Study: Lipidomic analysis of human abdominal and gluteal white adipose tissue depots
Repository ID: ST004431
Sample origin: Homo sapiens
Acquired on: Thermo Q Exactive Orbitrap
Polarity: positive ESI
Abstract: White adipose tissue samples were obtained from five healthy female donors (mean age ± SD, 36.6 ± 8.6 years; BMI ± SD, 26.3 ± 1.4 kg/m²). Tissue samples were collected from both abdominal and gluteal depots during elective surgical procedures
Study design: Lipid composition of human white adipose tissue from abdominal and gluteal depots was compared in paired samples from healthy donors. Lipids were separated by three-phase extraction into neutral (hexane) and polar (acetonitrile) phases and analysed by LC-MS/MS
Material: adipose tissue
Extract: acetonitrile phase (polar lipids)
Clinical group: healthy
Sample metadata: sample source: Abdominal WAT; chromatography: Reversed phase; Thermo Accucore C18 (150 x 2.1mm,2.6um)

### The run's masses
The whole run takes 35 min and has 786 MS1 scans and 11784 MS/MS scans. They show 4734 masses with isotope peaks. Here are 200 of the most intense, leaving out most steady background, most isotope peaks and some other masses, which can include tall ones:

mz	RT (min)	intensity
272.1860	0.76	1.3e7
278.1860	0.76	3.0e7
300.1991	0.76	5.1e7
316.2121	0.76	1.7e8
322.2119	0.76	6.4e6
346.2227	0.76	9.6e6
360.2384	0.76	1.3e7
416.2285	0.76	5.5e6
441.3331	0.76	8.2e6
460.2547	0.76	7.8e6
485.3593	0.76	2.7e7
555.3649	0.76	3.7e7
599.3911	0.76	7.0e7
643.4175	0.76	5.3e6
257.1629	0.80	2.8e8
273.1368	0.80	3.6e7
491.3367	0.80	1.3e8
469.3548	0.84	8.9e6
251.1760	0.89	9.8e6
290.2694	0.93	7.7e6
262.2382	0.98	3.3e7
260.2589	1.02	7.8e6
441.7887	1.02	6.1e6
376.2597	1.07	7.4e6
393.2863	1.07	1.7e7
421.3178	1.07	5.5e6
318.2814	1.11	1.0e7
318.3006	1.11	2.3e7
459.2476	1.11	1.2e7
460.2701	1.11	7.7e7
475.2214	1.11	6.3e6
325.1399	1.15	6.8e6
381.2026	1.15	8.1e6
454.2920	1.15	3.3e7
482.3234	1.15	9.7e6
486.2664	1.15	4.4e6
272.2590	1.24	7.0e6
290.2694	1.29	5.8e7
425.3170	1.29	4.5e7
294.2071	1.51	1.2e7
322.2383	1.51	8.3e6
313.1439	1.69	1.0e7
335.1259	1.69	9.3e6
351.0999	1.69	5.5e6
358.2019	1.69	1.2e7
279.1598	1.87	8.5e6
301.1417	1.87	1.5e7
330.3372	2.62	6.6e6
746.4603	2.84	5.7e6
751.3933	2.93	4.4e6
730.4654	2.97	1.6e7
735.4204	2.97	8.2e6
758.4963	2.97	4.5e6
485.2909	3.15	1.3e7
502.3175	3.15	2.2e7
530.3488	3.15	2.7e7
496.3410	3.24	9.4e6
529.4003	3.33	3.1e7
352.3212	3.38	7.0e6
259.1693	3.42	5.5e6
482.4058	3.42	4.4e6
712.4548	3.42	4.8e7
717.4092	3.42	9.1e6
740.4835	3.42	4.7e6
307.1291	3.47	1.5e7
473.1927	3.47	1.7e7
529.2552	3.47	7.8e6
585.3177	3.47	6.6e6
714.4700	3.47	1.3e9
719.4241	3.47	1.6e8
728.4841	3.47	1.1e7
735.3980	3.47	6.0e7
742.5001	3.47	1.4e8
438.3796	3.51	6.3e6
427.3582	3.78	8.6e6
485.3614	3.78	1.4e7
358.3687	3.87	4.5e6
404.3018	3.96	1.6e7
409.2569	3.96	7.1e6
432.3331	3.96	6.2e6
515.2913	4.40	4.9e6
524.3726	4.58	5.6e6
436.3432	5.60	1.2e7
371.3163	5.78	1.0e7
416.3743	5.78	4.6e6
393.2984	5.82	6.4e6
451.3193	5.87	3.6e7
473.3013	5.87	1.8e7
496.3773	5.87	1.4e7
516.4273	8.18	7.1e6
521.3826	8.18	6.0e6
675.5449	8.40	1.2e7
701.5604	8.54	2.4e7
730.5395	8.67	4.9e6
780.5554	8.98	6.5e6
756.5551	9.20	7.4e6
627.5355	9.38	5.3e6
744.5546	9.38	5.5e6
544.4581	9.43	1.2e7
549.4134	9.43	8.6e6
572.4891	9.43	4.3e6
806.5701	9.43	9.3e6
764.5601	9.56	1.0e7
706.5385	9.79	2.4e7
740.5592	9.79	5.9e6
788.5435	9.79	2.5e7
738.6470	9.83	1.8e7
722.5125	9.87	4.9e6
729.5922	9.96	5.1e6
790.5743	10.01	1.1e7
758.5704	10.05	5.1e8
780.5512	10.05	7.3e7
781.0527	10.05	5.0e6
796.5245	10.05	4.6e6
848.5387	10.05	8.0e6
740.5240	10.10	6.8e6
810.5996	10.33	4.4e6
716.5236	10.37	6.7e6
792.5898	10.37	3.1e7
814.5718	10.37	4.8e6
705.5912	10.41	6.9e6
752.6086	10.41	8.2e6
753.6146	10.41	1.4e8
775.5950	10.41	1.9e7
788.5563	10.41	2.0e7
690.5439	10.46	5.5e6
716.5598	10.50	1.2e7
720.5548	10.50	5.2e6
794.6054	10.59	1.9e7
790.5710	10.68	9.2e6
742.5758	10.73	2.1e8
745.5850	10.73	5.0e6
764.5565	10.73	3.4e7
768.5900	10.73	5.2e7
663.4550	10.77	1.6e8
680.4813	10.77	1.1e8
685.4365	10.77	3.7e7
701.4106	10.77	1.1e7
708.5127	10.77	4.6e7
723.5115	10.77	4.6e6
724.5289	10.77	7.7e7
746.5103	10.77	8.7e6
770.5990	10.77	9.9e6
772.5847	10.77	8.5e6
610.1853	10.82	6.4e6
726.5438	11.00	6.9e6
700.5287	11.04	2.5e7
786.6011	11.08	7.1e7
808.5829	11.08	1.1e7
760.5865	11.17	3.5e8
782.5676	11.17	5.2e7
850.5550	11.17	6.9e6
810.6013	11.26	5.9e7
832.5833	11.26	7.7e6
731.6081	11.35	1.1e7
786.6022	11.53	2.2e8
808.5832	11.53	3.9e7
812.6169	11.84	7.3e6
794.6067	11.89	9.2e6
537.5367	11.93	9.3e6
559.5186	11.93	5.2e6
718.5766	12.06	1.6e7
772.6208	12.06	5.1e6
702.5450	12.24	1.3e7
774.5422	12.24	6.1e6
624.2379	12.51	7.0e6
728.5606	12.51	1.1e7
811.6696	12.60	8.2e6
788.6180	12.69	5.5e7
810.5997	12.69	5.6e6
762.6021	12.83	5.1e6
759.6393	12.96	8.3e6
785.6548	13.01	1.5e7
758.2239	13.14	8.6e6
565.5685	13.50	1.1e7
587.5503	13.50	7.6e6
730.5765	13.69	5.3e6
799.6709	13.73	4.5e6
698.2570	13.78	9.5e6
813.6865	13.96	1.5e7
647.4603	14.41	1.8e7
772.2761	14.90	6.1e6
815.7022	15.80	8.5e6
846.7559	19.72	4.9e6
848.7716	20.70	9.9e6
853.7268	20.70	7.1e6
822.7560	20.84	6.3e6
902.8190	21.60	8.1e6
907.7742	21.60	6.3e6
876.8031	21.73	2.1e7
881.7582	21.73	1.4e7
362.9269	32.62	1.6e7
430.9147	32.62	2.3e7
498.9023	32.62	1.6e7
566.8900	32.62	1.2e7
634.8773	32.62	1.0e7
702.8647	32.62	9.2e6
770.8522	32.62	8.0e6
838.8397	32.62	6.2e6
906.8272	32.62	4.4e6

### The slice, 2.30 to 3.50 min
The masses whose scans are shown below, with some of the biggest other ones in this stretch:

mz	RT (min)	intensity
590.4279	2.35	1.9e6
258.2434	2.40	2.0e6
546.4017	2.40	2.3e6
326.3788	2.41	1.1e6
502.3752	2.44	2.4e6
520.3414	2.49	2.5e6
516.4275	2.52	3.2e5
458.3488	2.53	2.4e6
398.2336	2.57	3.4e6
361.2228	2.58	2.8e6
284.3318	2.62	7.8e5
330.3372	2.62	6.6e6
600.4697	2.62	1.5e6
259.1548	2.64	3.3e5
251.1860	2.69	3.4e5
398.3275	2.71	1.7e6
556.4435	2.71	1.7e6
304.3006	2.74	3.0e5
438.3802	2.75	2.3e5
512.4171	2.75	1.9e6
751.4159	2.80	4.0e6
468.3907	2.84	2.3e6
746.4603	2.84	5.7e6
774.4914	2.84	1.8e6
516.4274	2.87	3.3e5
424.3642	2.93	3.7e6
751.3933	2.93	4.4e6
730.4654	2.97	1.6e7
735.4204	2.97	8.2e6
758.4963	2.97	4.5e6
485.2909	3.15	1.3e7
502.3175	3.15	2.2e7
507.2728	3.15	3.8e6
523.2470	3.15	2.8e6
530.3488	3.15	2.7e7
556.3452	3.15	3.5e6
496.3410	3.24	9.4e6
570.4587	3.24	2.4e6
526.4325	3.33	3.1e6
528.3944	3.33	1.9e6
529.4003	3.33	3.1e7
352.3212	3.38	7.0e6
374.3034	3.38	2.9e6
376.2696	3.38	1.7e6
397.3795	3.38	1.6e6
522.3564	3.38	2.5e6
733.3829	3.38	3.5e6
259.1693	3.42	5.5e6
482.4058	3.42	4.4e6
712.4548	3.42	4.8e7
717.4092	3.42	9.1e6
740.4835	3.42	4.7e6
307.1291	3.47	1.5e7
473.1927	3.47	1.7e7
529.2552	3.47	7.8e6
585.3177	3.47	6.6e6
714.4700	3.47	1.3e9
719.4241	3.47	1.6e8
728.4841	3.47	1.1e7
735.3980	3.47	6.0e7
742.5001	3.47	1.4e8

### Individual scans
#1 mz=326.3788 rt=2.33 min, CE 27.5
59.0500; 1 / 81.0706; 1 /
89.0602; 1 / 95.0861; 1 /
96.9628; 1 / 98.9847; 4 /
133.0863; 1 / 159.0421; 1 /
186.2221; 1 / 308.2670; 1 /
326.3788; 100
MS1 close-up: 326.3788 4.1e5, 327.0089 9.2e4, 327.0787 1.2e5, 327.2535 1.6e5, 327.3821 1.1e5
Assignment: Best ion formula, uncertain: C22H48N+.

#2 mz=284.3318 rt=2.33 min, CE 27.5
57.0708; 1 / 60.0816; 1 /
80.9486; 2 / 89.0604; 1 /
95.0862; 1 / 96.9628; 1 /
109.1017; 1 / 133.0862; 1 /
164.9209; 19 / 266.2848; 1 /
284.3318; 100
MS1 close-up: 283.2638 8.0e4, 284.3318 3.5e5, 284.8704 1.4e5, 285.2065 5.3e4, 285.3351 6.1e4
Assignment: Best ion formula, uncertain: C19H42N+. The call may need more than this one scan.

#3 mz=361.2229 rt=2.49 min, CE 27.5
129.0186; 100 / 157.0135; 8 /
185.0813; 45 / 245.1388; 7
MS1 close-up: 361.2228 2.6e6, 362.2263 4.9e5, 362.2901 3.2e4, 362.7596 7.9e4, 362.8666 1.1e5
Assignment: [M+H]+, C18H32O7, CCCCOC(=O)CC(O)(CC(=O)OCCCC)C(=O)OCCCC, Tributyl citrate [level 2].
Peak formulas, by exact mass: 185.0813: C9H13O4+ | 157.0135: C6H5O5+ | 129.0186: C5H5O4+

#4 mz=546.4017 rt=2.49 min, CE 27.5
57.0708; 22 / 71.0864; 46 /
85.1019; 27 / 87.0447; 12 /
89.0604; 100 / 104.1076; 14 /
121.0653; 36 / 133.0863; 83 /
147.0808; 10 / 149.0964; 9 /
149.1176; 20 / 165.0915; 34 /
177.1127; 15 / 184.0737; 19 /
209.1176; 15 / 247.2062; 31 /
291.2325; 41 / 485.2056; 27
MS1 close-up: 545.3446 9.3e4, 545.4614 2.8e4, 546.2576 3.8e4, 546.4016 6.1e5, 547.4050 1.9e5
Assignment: Likely formula C29H52O8 ([M+NH4]+, ion C29H56NO8+). (p = 0.96).
Peak formulas, by exact mass: 291.2325: C19H31O2+ | 247.2062: C17H27O+ | 209.1176: C12H17O3+ | 165.0915: C10H13O2+ | 149.1176: C7H17O3+ | 149.0964: C10H13O+ | 147.0808: C10H11O+ | 121.0653: C8H9O+ | 87.0447: C4H7O2+ | 85.1019: C6H13+ | 71.0864: C5H11+ | 57.0708: C4H9+
Ranked candidates for C29H52O8 [M+NH4]+: CCCCCCCCCc1ccc(OCCOCCOCCOCCOCCOCCOCCO)cc1: 49% | CCCCCCC(C)(C)c1ccc(OCCOCCOCCOCCOCCOCCOCCO)cc1: 6% | CCC(C)CCC(CC)c1ccc(OCCOCCOCCOCCOCCOCCOCCO)cc1: 5% | CC(C)CCCCCCc1ccc(OCCOCCOCCOCCOCCOCCOCCO)cc1: 3% | not listed: 37%

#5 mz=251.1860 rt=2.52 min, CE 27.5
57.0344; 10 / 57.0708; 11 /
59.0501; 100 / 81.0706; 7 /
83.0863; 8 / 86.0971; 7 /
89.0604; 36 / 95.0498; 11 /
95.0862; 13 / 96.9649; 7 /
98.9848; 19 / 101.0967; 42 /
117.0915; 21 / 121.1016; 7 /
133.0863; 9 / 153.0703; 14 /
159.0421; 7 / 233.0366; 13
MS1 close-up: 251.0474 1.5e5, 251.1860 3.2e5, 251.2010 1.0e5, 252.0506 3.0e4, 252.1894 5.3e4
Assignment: Likely formula C12H26O5 ([M+H]+, ion C12H27O5+). (p = 0.97).
Peak formulas, by exact mass: 133.0863: C6H13O3+ | 121.1016: C9H13+ | 117.0915: C6H13O2+ | 101.0967: C6H13O+ | 95.0862: C7H11+ | 95.0498: C6H7O+ | 89.0604: C4H9O2+ | 83.0863: C6H11+ | 81.0706: C6H9+ | 59.0501: C3H7O+ | 57.0708: C4H9+ | 57.0344: C3H5O+

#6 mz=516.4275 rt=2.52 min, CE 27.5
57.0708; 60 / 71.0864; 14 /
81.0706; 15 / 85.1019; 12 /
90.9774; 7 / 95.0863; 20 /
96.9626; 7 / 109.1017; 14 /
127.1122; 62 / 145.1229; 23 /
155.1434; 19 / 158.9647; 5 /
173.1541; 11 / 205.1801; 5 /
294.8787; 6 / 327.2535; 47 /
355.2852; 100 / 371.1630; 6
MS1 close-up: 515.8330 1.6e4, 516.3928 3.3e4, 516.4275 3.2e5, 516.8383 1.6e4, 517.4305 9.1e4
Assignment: Likely formula C29H54O6 ([M+NH4]+, ion C29H58NO6+). (p = 0.99). Likely class: Glycerolipids.
Peak formulas, by exact mass: 355.2852: C21H39O4+ | 327.2535: C19H35O4+ | 205.1801: C11H25O3+ | 173.1541: C10H21O2+ | 155.1434: C10H19O+ | 145.1229: C8H17O2+ | 127.1122: C8H15O+ | 109.1017: C8H13+ | 95.0863: C7H11+ | 85.1019: C6H13+ | 81.0706: C6H9+ | 71.0864: C5H11+ | 57.0708: C4H9+

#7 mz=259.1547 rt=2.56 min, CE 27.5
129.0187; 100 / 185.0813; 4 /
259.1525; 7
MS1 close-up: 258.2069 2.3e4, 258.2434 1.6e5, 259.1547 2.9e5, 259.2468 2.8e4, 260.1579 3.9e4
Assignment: Likely formula C13H22O5 ([M+H]+, ion C13H23O5+). (p = 0.97).
Peak formulas, by exact mass: 259.1525: C13H23O5+ precursor | 185.0813: C9H13O4+ (loss of C4H10O) | 129.0187: C5H5O4+
Ranked candidates for C13H22O5 [M+H]+: bis(2-methylpropyl) 3-oxopentanedioate, CC(C)COC(=O)CC(=O)CC(=O)OCC(C)C: 9% | dibutyl 3-oxopentanedioate, CCCCOC(=O)CC(=O)CC(=O)OCCCC: 8% | dibutyl 2-acetylpropanedioate, CCCCOC(=O)C(C(C)=O)C(=O)OCCCC: 6% | bis(2-methylpropyl) 2-acetylpropanedioate, CC(=O)C(C(=O)OCC(C)C)C(=O)OCC(C)C: 5% | not listed: 72%

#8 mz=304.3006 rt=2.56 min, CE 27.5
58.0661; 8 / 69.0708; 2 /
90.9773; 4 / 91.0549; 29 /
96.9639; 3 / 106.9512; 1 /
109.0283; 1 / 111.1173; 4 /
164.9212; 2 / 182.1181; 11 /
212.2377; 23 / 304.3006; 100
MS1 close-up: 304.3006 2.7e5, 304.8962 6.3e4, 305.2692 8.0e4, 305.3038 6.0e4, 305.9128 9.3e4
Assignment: Benzododecinium, CCCCCCCCCCCC[N+](C)(C)Cc1ccccc1 or a close isomer (C21H38N, [M]+). (p = 0.98). Likely class: Benzene and substituted derivatives.
Peak formulas, by exact mass: 304.3006: C21H38N+ precursor | 212.2377: C14H30N+ (loss of C7H8) | 111.1173: C8H15+ | 91.0549: C7H7+ | 69.0708: C5H9+ | 58.0661: C3H8N+

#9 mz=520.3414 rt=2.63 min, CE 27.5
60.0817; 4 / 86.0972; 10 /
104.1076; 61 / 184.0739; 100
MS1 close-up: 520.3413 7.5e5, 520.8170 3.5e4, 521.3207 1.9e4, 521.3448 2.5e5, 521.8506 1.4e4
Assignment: Fragments are those of a lysophosphatidylcholine. Mass fits LPC 18:2, C26H50NO7P, as [M+H]+. The chain is known only by its carbons and double bonds.
Peak formulas, by exact mass: 184.0739: C5H15NO4P+ | 104.1076: C5H14NO+ | 86.0972: C5H12N+ | 60.0817: C3H10N+

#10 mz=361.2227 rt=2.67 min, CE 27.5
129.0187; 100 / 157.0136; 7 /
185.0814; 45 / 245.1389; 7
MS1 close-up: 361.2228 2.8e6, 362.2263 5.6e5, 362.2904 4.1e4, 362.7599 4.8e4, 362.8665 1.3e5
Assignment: Tributyl citrate, C18H32O7, [M+H]+, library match (level 2). SMILES CCCCOC(=O)CC(O)(CC(=O)OCCCC)C(=O)OCCCC.
Peak formulas, by exact mass: 185.0814: C9H13O4+ | 157.0136: C6H5O5+ | 129.0187: C5H5O4+

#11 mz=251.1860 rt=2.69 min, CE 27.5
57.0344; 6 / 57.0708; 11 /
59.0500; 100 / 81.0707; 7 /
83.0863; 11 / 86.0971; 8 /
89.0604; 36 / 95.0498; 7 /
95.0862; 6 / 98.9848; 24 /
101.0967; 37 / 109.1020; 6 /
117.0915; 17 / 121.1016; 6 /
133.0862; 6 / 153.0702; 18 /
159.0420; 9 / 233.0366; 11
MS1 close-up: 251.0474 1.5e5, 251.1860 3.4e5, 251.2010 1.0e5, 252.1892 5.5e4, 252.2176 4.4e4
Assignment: Likely formula C12H26O5 ([M+H]+, ion C12H27O5+). (p = 0.96).
Peak formulas, by exact mass: 133.0862: C6H13O3+ | 121.1016: C9H13+ | 117.0915: C6H13O2+ | 109.1020: C8H13+ | 101.0967: C6H13O+ | 95.0862: C7H11+ | 95.0498: C6H7O+ | 89.0604: C4H9O2+ | 83.0863: C6H11+ | 81.0707: C6H9+ | 59.0500: C3H7O+ | 57.0708: C4H9+ | 57.0344: C3H5O+

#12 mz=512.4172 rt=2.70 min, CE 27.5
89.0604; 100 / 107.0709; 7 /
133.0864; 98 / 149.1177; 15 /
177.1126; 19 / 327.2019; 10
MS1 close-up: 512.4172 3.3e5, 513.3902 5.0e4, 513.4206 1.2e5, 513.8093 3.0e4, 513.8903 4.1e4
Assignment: Likely formula C26H54O8 ([M+NH4]+, ion C26H58NO8+). (p = 0.95).
Peak formulas, by exact mass: 327.2019: C14H31O8+ | 177.1126: C8H17O4+ | 149.1177: C7H17O3+ | 133.0864: C6H13O3+ | 107.0709: C4H11O3+ | 89.0604: C4H9O2+
Ranked candidates for C26H54O8 [M+NH4]+: Dodecylheptaglycol, CCCCCCCCCCCCOCCOCCOCCOCCOCCOCCOCCO: 17% | CCCCCCCCCCC(C)OCCOCCOCCOCCOCCOCCOCCO (in silico): 4% | not listed: 79%

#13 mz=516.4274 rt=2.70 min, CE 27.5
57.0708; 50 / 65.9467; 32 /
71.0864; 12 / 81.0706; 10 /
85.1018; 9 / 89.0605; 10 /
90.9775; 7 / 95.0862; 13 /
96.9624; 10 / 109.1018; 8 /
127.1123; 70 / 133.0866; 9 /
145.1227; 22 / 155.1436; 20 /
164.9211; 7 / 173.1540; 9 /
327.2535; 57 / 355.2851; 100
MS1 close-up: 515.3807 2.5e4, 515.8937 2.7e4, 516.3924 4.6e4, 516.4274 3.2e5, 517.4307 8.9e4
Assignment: Likely formula C29H54O6 ([M+NH4]+, ion C29H58NO6+). (p = 0.98). Likely class: Glycerolipids.
Peak formulas, by exact mass: 355.2851: C21H39O4+ | 327.2535: C19H35O4+ | 173.1540: C10H21O2+ | 155.1436: C10H19O+ | 145.1227: C8H17O2+ | 127.1123: C8H15O+ | 109.1018: C8H13+ | 95.0862: C7H11+ | 85.1018: C6H13+ | 81.0706: C6H9+ | 71.0864: C5H11+ | 57.0708: C4H9+

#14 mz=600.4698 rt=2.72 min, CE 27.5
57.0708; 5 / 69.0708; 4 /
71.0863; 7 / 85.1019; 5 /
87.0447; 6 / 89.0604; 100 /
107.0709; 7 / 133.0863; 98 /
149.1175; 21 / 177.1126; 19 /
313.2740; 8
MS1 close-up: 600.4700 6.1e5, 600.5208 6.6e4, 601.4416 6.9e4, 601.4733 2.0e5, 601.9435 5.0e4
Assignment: Tentative: Polidocanol (C30H62O10, [M+NH4]+), CCCCCCCCCCCCOCCOCCOCCOCCOCCOCCOCCOCCOCCO, or a close isomer. The spectrum does not place double bonds or branches.
Peak formulas, by exact mass: 177.1126: C8H17O4+ | 133.0863: C6H13O3+ | 89.0604: C4H9O2+ | 85.1019: C6H13+ | 71.0863: C5H11+ | 57.0708: C4H9+

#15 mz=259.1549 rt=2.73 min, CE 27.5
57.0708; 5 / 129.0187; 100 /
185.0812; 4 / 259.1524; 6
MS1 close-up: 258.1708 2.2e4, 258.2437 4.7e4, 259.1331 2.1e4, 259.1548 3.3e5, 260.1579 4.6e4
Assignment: Likely formula C13H22O5 ([M+H]+, ion C13H23O5+). (p = 0.97). Likely class: Keto acids and derivatives.
Peak formulas, by exact mass: 259.1524: C13H23O5+ precursor | 185.0812: C9H13O4+ (loss of C4H10O) | 129.0187: C5H5O4+ | 57.0708: C4H9+
Ranked candidates for C13H22O5 [M+H]+: bis(2-methylpropyl) 3-oxopentanedioate, CC(C)COC(=O)CC(=O)CC(=O)OCC(C)C: 9% | dibutyl 3-oxopentanedioate, CCCCOC(=O)CC(=O)CC(=O)OCCCC: 8% | dibutyl 2-acetylpropanedioate, CCCCOC(=O)C(C(C)=O)C(=O)OCCCC: 6% | bis(2-methylpropyl) 2-acetylpropanedioate, CC(=O)C(C(=O)OCC(C)C)C(=O)OCC(C)C: 5% | not listed: 72%

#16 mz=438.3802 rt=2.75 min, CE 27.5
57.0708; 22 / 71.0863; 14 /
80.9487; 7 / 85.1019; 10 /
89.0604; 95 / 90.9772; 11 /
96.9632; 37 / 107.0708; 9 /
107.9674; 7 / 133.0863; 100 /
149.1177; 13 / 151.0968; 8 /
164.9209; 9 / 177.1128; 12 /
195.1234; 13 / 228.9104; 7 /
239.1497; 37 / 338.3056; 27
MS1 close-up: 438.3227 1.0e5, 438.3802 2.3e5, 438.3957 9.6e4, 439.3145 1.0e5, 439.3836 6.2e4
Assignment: Composition C23H52NO6+; not identified further. (p = 0.92).
Peak formulas, by exact mass: 338.3056: C21H40NO2+ | 239.1497: C10H23O6+ | 195.1234: C8H19O5+ | 151.0968: C6H15O4+ | 149.1177: C7H17O3+ | 107.0708: C4H11O3+ | 85.1019: C6H13+ | 71.0863: C5H11+ | 57.0708: C4H9+

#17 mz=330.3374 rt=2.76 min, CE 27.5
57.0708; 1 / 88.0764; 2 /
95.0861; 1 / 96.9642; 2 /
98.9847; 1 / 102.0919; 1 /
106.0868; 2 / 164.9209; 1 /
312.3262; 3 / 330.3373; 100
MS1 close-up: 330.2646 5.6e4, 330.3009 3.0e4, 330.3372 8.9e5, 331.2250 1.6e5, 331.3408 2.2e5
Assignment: Composition C20H44NO2+; not identified further. (p = 0.99).
Peak formulas, by exact mass: 330.3373: C20H44NO2+ precursor | 312.3262: C20H42NO+ (loss of H2O) | 95.0861: C7H11+ | 57.0708: C4H9+

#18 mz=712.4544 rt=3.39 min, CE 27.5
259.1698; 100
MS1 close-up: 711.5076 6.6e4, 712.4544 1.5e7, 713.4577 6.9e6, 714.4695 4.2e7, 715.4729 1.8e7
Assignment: Best ion formula, uncertain: C40H62N3O8+. Another ion of the same compound would help confirm this. (p = 0.75).
Peak formulas, by exact mass: 259.1698: C17H23O2+

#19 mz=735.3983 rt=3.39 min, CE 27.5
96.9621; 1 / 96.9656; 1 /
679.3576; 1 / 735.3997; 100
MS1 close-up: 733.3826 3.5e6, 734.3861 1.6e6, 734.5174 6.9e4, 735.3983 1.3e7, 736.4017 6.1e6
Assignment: Best ion formula, uncertain: C40H60KN2O8+. Another ion of the same compound would help confirm this.

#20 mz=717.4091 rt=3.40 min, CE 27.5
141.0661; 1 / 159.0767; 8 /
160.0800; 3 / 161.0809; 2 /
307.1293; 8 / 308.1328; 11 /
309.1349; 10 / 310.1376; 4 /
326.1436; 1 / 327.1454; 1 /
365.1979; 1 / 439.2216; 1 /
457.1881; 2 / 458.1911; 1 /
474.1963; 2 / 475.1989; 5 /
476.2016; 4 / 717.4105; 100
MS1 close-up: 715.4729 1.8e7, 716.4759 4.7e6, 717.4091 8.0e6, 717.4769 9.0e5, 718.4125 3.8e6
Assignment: Appears at about the same time as scan 18, and the two masses fit one molecule, C40H58N2O8, as [M+NH4]+ there and [M+Na]+ here. Going by this scan only: By mass alone: 159.0767 C6H11N2O3+, 141.0661 C6H9N2O2+.

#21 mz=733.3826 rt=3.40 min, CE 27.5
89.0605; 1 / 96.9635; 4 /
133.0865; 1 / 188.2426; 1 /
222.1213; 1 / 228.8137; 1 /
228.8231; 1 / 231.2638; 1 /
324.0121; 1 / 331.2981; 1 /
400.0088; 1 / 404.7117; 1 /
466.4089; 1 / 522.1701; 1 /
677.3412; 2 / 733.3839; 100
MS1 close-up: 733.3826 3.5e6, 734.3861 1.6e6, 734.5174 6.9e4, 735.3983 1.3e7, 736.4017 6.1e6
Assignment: Appears at about the same time as scan 18, and together they fit one molecule, C40H58N2O8, as [M+NH4]+ there and [M+K]+ here. Without that clue: By mass alone: 133.0865 C6H13O3+, 89.0605 C4H9O2+. Possible markers: 133.0865 (polyethylene glycol unit), 89.0605 (polyethylene glycol unit).

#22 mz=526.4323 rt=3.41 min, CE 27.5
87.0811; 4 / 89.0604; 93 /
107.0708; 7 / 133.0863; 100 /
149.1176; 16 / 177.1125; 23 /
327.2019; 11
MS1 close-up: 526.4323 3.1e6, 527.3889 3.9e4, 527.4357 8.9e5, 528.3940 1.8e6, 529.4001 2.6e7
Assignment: Likely formula C27H56O8 ([M+NH4]+, ion C27H60NO8+). (p = 0.89).
Peak formulas, by exact mass: 327.2019: C14H31O8+ | 149.1176: C7H17O3+ | 107.0708: C4H11O3+ | 87.0811: C5H11O+
Ranked candidates for C27H56O8 [M+NH4]+: CCCCCCCCCCCCCOCCOCCOCCOCCOCCOCCOCCO: 13% | CC(C)CCCCCCCCCCOCCOCCOCCOCCOCCOCCOCCO: 7% | CCCCCCCCCCCC(C)OCCOCCOCCOCCOCCOCCOCCO (in silico): 4% | not listed: 76%

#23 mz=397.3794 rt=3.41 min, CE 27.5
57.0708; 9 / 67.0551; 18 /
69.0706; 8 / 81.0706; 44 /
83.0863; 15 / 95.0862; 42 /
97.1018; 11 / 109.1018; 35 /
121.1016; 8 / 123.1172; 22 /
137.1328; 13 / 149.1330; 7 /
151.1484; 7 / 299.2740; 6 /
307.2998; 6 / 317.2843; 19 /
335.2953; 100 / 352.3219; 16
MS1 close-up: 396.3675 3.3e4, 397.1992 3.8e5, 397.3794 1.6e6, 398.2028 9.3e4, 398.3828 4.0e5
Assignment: Precursor loses C2H7N to 352.3219. By mass alone: 151.1484 C11H19+, 149.1330 C11H17+, 137.1328 C10H17+, 123.1172 C9H15+, 121.1016 C9H13+, 109.1018 C8H13+, 97.1018 C7H13+, 95.0862 C7H11+, 81.0706 C6H9+. Ranked ion formulas (unconfirmed): C24H49N2O2+, score 0.35.

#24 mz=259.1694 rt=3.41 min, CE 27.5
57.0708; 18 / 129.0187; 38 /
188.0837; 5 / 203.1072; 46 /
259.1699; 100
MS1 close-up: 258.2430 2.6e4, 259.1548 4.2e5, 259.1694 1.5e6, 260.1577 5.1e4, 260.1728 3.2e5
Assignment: Elutes with scan 18, which has this ion among its fragments, so it may be a piece formed before the scan. Going by this scan only: Precursor loses C4H8 to 203.1072.

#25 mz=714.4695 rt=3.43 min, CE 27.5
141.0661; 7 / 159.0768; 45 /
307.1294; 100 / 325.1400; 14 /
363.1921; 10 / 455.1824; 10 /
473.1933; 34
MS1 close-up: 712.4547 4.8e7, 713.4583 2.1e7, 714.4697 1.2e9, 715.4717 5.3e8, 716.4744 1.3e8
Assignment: Comes out with scan 19, and together they fit one molecule, C40H60N2O8, as [M+K]+ there and [M+NH4]+ here. Likely Antioxidant 697, CC(C)(C)c1cc(CCC(=O)OCCNC(=O)C(=O)NCCOC(=O)CCc2cc(C(C)(C)C)c(O)c(C(C)(C)C)c2)cc(C(C)(C)C)c1O (C40H60N2O8, [M+NH4]+). (p = 0.84).
Peak formulas, by exact mass: 473.1933: C24H29N2O8+ | 363.1921: C19H27N2O5+ | 325.1400: C15H21N2O6+ | 307.1294: C15H19N2O5+ | 159.0768: C6H11N2O3+ | 141.0661: C6H9N2O2+
Ranked candidates for C40H60N2O8 [M+NH4]+: Antioxidant 697, CC(C)(C)c1cc(CCC(=O)OCCNC(=O)C(=O)NCCOC(=O)CCc2cc(C(C)(C)C)c(O)c(C(C)(C)C)c2)cc(C(C)(C)C)c1O: 84% | not listed: 16%

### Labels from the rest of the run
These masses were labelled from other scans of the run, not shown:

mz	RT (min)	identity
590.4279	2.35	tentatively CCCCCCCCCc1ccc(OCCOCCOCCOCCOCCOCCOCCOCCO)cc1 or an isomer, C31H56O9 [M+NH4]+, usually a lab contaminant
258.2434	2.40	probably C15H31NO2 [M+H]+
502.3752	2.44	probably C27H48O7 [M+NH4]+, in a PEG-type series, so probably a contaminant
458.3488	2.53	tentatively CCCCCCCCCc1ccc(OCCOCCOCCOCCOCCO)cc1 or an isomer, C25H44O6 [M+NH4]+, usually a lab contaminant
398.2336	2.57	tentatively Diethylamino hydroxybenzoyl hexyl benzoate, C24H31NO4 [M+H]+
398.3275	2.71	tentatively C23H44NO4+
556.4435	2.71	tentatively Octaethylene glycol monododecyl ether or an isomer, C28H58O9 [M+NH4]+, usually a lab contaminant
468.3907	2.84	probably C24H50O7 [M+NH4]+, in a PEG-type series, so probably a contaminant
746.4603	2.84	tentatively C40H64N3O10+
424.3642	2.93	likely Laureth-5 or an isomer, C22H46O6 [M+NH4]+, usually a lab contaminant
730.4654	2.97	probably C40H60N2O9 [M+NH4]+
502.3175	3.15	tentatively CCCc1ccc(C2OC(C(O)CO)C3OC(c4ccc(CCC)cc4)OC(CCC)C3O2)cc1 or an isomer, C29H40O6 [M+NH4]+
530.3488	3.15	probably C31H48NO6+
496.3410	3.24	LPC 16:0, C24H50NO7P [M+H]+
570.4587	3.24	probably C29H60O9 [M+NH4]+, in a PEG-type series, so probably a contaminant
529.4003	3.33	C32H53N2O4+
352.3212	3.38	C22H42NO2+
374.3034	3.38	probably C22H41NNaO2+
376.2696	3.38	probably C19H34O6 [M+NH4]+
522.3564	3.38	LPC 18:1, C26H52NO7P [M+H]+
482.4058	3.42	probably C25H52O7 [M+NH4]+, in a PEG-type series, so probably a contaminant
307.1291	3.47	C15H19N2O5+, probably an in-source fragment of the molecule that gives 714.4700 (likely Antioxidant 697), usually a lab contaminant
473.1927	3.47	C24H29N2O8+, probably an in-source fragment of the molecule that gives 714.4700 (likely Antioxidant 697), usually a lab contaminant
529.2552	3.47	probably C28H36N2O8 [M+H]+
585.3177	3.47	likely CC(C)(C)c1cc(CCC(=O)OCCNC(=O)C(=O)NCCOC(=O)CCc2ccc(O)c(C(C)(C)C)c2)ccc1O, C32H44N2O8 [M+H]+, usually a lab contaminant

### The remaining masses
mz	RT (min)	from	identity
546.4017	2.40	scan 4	probably C29H52O8 [M+NH4]+, in a PEG-type series, so probably a contaminant
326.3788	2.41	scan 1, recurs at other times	tentatively C22H48N+ (perhaps background, or a peak's tail)
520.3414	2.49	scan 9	LPC 18:2, C26H50NO7P [M+H]+
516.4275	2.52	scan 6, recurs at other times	probably C29H54O6 [M+NH4]+ (perhaps background, or a peak's tail)
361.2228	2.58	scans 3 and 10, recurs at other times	putatively Tributyl citrate, C18H32O7 [M+H]+, usually a lab contaminant (perhaps background, or a peak's tail)
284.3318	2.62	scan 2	tentatively C19H42N+
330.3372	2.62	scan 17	C20H44NO2+
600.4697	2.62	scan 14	tentatively Polidocanol or an isomer, C30H62O10 [M+NH4]+, usually a lab contaminant
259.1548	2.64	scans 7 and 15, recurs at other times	probably C13H22O5 [M+H]+ (perhaps background, or a peak's tail)
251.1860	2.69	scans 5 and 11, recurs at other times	probably C12H26O5 [M+H]+ (perhaps background, or a peak's tail)
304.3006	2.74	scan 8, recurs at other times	Benzododecinium or an isomer, C21H38N [M]+, usually a lab contaminant (perhaps background, or a peak's tail)
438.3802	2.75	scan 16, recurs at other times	C23H52NO6+ (perhaps background, or a peak's tail)
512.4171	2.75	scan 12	probably C26H54O8 [M+NH4]+, in a PEG-type series, so probably a contaminant
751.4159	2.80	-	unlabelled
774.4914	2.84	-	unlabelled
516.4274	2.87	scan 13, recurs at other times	probably C29H54O6 [M+NH4]+ (perhaps background, or a peak's tail)
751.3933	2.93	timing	probably [M+K]+ of the molecule that gives 730.4654 (C40H60N2O9)
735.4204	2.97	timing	probably [M+Na]+ of the molecule that gives 730.4654 (C40H60N2O9)
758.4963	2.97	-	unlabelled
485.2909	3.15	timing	probably [M+H]+ of the molecule that gives 502.3175 (C29H40O6)
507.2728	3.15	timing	probably [M+Na]+ of the molecule that gives 502.3175 (C29H40O6)
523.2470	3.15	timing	probably [M+K]+ of the molecule that gives 502.3175 (C29H40O6)
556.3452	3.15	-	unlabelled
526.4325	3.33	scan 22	probably C27H56O8 [M+NH4]+, in a PEG-type series, so probably a contaminant
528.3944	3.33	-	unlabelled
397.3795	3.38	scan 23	unlabelled
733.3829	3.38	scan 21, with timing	probably [M+K]+ of the molecule that gives 712.4548 (tentatively C40H58N2O8)
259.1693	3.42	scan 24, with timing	probably an in-source fragment of the molecule that gives 712.4548 (tentatively C40H58N2O8)
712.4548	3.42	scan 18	tentatively C40H62N3O8+, which with 717.4092, 733.3829 and 259.1693 fits [M+NH4]+ of C40H58N2O8
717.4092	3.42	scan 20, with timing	probably [M+Na]+ of the molecule that gives 712.4548 (tentatively C40H58N2O8)
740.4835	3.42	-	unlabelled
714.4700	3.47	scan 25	likely Antioxidant 697, C40H60N2O8 [M+NH4]+, usually a lab contaminant
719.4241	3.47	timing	probably [M+Na]+ of the molecule that gives 714.4700 (likely Antioxidant 697), usually a lab contaminant
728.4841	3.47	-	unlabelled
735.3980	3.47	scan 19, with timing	probably [M+K]+ of the molecule that gives 714.4700 (likely Antioxidant 697), usually a lab contaminant
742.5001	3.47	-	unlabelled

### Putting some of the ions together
- At 2.97 min, 3 masses probably come from one molecule, C40H60N2O9: 730.4654 [M+NH4]+, 735.4204 [M+Na]+ and 751.3933 [M+K]+.
- At 3.15 min, 4 masses probably come from one molecule, tentatively CCCc1ccc(C2OC(C(O)CO)C3OC(c4ccc(CCC)cc4)OC(CCC)C3O2)cc1 or an isomer (C29H40O6): 502.3175 [M+NH4]+, 485.2909 [M+H]+, 507.2728 [M+Na]+ and 523.2470 [M+K]+.
- At 3.42 min, 4 masses probably come from one molecule, C40H58N2O8: 712.4548 [M+NH4]+, 717.4092 [M+Na]+, 733.3829 [M+K]+ and 259.1693 fragment.
- At 3.47 min, 5 masses probably come from one molecule, likely Antioxidant 697 (C40H60N2O8), usually a lab contaminant: 714.4700 [M+NH4]+, 719.4241 [M+Na]+, 735.3980 [M+K]+, 307.1291 fragment and 473.1927 fragment.